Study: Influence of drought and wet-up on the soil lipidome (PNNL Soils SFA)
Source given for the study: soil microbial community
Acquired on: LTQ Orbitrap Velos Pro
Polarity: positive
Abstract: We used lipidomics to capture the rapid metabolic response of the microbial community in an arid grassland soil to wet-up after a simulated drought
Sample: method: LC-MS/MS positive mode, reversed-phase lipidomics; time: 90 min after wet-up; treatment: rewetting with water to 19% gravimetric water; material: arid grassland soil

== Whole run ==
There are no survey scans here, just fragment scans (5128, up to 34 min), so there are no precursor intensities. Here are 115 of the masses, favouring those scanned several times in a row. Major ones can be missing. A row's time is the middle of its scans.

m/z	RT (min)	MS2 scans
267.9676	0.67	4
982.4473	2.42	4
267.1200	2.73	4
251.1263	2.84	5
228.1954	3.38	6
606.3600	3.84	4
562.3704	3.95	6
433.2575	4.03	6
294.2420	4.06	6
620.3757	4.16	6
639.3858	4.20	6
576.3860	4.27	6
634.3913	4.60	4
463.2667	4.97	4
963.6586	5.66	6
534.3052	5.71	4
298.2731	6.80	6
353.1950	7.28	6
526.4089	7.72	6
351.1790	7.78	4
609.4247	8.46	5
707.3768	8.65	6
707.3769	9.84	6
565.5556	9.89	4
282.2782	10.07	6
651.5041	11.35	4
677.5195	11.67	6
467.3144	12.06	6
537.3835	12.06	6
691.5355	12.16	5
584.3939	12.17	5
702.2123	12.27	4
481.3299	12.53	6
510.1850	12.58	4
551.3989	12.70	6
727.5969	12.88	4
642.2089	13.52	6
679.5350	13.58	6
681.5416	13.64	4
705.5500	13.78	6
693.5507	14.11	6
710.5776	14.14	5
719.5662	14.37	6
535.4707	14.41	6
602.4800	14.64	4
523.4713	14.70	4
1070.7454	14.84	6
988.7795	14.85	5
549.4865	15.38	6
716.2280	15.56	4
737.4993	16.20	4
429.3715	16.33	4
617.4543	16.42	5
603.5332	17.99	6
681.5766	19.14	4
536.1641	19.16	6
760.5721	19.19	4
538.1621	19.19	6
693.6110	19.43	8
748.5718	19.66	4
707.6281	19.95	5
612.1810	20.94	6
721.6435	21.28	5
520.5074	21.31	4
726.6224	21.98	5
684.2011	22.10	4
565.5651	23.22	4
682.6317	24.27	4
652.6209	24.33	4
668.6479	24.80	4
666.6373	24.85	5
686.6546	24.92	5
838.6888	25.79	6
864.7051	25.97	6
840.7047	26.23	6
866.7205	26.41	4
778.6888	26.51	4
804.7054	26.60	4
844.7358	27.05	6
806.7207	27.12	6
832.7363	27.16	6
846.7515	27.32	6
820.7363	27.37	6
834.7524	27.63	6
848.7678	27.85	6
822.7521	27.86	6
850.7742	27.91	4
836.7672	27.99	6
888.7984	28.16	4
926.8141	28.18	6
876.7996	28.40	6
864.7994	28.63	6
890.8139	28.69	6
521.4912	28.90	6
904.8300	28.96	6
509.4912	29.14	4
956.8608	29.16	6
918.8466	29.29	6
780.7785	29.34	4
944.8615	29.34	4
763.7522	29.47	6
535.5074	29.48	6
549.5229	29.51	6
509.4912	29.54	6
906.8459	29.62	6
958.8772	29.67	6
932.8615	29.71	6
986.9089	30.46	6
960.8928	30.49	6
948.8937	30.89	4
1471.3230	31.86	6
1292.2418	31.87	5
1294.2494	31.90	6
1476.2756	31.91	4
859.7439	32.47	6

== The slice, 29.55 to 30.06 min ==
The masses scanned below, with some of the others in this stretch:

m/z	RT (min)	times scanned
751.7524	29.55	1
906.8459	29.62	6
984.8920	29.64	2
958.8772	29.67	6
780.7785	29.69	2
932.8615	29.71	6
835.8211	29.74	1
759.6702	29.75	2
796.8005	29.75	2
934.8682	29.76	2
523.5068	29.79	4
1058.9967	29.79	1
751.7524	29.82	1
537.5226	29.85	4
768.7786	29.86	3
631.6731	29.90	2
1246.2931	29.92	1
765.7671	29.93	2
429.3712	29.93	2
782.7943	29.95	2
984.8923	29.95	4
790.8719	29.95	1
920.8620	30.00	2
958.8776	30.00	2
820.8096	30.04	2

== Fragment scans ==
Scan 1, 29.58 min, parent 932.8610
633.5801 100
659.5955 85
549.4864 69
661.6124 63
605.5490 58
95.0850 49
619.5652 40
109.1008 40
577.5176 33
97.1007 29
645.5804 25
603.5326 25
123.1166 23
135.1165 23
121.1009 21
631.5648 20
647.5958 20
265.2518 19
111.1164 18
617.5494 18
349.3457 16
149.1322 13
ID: triacylglycerol; TG 56:2; C59H110O6; [M+NH4]+.
Peak assignments:
- 661.6124 C43H81O4+
- 659.5955 C43H79O4+
- 647.5958 C42H79O4+
- 645.5804 C42H77O4+
- 633.5801 C41H77O4+
- 631.5648 C41H75O4+
- 619.5652 C40H75O4+
- 617.5494 C40H73O4+
- 605.5490 C39H73O4+
- 603.5326 C39H71O4+
- 577.5176 C37H69O4+
- 549.4864 C35H65O4+
- 349.3457 C24H45O+
- 265.2518 C18H33O+
- 149.1322 C11H17+
- 135.1165 C10H15+
- 123.1166 C9H15+
- 121.1009 C9H13+
- 111.1164 C8H15+
- 109.1008 C8H13+
- 97.1007 C7H13+
- 95.0850 C7H11+

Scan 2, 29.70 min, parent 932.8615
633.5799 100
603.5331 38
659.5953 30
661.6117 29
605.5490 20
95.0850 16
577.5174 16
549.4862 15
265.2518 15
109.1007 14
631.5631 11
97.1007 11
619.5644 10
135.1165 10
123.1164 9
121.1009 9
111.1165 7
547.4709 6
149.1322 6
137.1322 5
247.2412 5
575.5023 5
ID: [M+NH4]+ of TG 56:2, C59H110O6 (rule-based lipid annotation). Sum composition; the individual chains are not resolved.
Peak assignments:
- 661.6117 C43H81O4+
- 659.5953 C43H79O4+
- 633.5799 C41H77O4+
- 631.5631 C41H75O4+
- 619.5644 C40H75O4+
- 605.5490 C39H73O4+
- 603.5331 C39H71O4+
- 577.5174 C37H69O4+
- 575.5023 C37H67O4+
- 549.4862 C35H65O4+
- 547.4709 C35H63O4+
- 265.2518 C18H33O+
- 247.2412 C18H31+
- 149.1322 C11H17+
- 137.1322 C10H17+
- 135.1165 C10H15+
- 123.1164 C9H15+
- 121.1009 C9H13+
- 111.1165 C8H15+
- 109.1007 C8H13+
- 97.1007 C7H13+
- 95.0850 C7H11+

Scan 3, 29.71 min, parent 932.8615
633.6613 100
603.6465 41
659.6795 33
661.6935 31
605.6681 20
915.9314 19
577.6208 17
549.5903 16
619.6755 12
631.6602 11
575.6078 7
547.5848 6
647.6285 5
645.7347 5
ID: Ion formula probably C59H114NO6+.

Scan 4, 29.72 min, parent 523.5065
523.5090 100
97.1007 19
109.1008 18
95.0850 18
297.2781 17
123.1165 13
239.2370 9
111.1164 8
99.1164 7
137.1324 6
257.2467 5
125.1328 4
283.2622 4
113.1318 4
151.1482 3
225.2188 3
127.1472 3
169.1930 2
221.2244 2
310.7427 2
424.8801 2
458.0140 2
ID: Ion formula probably C34H67O3+. This scan alone may not settle the call. Estimated probability 0.79.
Peak assignments:
- 523.5090 precursor
- 297.2781 C19H37O2+
- 283.2622 C18H35O2+
- 257.2467 C16H33O2+
- 239.2370 C16H31O+
- 151.1482 C11H19+
- 137.1324 C10H17+
- 127.1472 C9H19+
- 125.1328 C9H17+
- 123.1165 C9H15+
- 113.1318 C8H17+
- 111.1164 C8H15+
- 109.1008 C8H13+
- 99.1164 C7H15+
- 97.1007 C7H13+
- 95.0850 C7H11+

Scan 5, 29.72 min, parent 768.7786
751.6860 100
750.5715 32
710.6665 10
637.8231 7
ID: Ion formula probably C49H102NO4+. Another ion of the same compound would help confirm this.

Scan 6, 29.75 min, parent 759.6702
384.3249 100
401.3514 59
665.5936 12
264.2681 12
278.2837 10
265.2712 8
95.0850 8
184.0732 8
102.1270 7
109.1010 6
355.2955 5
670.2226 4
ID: Ranked ion formulas (unconfirmed): C44H92N2O5P+ 0.09. Small ions: 109.1010 C8H13+, 102.1270 C6H16N+, 95.0850 C7H11+.

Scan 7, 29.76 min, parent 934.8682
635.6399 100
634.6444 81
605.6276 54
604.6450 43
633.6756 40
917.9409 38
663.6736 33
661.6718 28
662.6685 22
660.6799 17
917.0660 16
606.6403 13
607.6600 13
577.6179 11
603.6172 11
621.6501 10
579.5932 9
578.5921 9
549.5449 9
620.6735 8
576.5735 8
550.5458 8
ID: Ion formula probably C59H114NO6+. What was isolated is the M+2 isotope of that ion.

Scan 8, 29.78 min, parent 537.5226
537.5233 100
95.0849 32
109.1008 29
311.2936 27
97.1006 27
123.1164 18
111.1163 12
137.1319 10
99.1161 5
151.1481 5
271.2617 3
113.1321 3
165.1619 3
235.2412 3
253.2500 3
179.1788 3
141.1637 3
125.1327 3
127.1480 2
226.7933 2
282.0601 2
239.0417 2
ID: Ranked ion formulas (unconfirmed): C35H69O3+ 0.83. Top candidate: [M+H]+ of C35H68O3. Under C35H69O3+: assigned product ions: 311.2936 C20H39O2+, 271.2617 C17H35O2+, 235.2412 C17H31+, 179.1788 C13H23+, 151.1481 C11H19+, 141.1637 C10H21+, 137.1319 C10H17+, 127.1480 C9H19+, 125.1327 C9H17+, 123.1164 C9H15+, 113.1321 C8H17+, 111.1163 C8H15+, 109.1008 C8H13+, 99.1161 C7H15+, 97.1006 C7H13+, 95.0849 C7H11+.

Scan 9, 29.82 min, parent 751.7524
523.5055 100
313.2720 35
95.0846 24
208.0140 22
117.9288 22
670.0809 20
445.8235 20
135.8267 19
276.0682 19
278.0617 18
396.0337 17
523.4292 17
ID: Ion formula probably C49H99O4+. This scan alone may not settle the call.

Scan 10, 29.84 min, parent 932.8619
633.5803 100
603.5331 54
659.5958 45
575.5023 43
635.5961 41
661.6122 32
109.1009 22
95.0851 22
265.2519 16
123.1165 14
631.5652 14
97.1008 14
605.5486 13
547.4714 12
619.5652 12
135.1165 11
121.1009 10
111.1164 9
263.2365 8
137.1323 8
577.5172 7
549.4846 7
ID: Lipid: TG 56:2 (C59H110O6, [M+NH4]+). Sum composition; the individual chains are not resolved.
Peak assignments:
- 661.6122 C43H81O4+
- 659.5958 C43H79O4+
- 635.5961 C41H79O4+
- 633.5803 C41H77O4+
- 631.5652 C41H75O4+
- 619.5652 C40H75O4+
- 605.5486 C39H73O4+
- 603.5331 C39H71O4+
- 577.5172 C37H69O4+
- 575.5023 C37H67O4+
- 549.4846 C35H65O4+
- 547.4714 C35H63O4+
- 265.2519 C18H33O+
- 263.2365 C18H31O+
- 137.1323 C10H17+
- 135.1165 C10H15+
- 123.1165 C9H15+
- 121.1009 C9H13+
- 111.1164 C8H15+
- 109.1009 C8H13+
- 97.1008 C7H13+
- 95.0851 C7H11+

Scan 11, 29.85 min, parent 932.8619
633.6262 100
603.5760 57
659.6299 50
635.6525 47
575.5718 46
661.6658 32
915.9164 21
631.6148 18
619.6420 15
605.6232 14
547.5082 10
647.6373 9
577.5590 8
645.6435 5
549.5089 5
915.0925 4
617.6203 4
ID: Ion formula probably C59H114NO6+.

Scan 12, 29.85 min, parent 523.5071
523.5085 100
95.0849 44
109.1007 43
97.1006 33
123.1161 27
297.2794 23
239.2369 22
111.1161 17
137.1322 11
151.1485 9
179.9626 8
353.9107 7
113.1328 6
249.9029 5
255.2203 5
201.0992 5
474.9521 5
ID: The ion is best explained as C34H67O3+.
Peak assignments:
- 523.5085 precursor
- 297.2794 C19H37O2+
- 239.2369 C16H31O+
- 151.1485 C11H19+
- 137.1322 C10H17+
- 123.1161 C9H15+
- 113.1328 C8H17+
- 111.1161 C8H15+
- 109.1007 C8H13+
- 97.1006 C7H13+
- 95.0849 C7H11+

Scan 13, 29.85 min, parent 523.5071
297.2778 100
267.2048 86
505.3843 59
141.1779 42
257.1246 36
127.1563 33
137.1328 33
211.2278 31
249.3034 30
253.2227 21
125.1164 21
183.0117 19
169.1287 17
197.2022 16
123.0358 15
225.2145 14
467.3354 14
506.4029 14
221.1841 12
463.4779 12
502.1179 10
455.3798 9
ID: Ion formula probably C34H67O3+.

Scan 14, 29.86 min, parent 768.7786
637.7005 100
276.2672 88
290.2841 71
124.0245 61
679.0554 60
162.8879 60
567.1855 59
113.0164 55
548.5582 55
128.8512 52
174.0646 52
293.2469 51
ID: Ion formula probably C49H102NO4+. Another ion of the same compound would help confirm this.

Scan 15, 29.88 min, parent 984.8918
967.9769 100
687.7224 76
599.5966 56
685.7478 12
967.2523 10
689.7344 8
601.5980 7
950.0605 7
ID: Ion formula probably C63H118NO6+. This scan alone may not settle the call. Estimated probability 0.83.
Peak assignments:
- 599.5966 C38H79O4+

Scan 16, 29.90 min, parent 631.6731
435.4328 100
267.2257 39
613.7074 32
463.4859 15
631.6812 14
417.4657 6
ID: Composition C44H87O+; not identified further. This scan alone may not settle the call. Some main peaks are unassigned, so the spectrum may be mixed.

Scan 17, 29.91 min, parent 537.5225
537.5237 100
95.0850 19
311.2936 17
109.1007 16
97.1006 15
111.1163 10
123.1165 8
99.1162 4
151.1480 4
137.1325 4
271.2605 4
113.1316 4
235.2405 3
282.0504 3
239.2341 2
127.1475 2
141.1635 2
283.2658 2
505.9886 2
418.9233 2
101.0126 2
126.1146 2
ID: Ranked ion formulas (unconfirmed): C35H69O3+ 0.81. Top candidate: [M+H]+ of C35H68O3. Under C35H69O3+: fragments: 311.2936 C20H39O2+, 235.2405 C17H31+, 151.1480 C11H19+, 141.1635 C10H21+, 137.1325 C10H17+, 127.1475 C9H19+, 123.1165 C9H15+, 113.1316 C8H17+, 111.1163 C8H15+, 109.1007 C8H13+, 99.1162 C7H15+, 97.1006 C7H13+, 95.0850 C7H11+.

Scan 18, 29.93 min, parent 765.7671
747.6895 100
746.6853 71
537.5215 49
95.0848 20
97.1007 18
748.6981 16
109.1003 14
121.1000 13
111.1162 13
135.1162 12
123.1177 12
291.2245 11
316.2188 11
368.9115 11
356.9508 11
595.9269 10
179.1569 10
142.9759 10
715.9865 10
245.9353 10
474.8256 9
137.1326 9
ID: Ion formula probably C50H101O4+. This scan alone may not settle the call.

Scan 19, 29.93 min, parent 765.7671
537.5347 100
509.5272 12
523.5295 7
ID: Ion formula probably C50H101O4+. This scan alone may not settle the call. Some main peaks are unassigned, so the spectrum may be mixed.

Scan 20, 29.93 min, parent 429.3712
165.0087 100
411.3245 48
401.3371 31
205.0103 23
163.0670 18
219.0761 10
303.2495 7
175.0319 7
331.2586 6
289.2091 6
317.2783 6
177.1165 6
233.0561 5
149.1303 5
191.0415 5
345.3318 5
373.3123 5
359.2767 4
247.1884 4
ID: Composition C29H49O2+; not identified further. This scan alone may not settle the call. Some main peaks are unassigned, so the spectrum may be mixed.

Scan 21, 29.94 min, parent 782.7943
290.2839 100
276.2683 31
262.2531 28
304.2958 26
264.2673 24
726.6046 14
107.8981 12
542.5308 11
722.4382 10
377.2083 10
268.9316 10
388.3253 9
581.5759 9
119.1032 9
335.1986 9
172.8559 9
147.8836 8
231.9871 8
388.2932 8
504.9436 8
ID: Ion formula probably C50H104NO4+. Another ion of the same compound would help confirm this. Estimated probability 0.62.
Peak assignments:
- 290.2839 C20H36N+
- 276.2683 C19H34N+
- 264.2673 C18H34N+
- 262.2531 C18H32N+

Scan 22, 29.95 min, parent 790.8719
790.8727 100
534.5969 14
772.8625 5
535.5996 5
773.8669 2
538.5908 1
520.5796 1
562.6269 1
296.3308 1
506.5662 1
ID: Tentatively N,N-dioctadecyloctadecan-1-amine oxide, CCCCCCCCCCCCCCCCCC[N+]([O-])(CCCCCCCCCCCCCCCCCC)CCCCCCCCCCCCCCCCCC or a related isomer (C54H111NO, [M+H]+). Estimated probability 0.60.
Peak assignments:
- 790.8727 precursor
- 772.8625 C54H110N+
- 562.6269 C39H80N+
- 538.5908 C36H76NO+
- 534.5969 C37H76N+
- 520.5796 C36H74N+
- 506.5662 C35H72N+
- 296.3308 C20H42N+

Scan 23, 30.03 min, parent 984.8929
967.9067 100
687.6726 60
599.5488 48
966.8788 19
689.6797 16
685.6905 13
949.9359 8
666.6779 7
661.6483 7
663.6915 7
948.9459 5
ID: Composition C63H118NO6+; not identified further.

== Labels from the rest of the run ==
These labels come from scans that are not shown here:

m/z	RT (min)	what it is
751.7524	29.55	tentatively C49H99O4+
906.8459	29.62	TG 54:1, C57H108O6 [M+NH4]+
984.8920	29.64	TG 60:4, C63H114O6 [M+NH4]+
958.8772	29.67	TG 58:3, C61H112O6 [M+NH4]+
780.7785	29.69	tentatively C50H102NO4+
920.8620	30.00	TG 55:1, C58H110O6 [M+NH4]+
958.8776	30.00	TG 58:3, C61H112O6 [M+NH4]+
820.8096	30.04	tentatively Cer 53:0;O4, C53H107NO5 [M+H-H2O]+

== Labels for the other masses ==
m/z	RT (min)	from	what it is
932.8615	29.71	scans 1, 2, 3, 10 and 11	TG 56:2, C59H110O6 [M+NH4]+
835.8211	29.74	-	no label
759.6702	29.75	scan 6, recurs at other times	no label (perhaps background, or a peak's tail)
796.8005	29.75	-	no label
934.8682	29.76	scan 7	perhaps an isotope peak of C59H114NO6+
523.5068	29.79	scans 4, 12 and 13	tentatively C34H67O3+
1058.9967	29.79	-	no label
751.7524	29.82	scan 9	tentatively C49H99O4+
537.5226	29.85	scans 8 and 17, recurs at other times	no label (perhaps background, or a peak's tail)
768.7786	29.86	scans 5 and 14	tentatively C49H102NO4+
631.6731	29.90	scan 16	probably C44H87O+ (the spectrum may be mixed)
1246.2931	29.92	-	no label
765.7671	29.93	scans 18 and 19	tentatively C50H101O4+
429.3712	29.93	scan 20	probably C29H49O2+ (the spectrum may be mixed)
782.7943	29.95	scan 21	tentatively C50H104NO4+
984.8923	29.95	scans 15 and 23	tentatively C63H118NO6+
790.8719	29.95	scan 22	tentatively N,N-dioctadecyloctadecan-1-amine oxide or an isomer, C54H111NO [M+H]+, usually a lab contaminant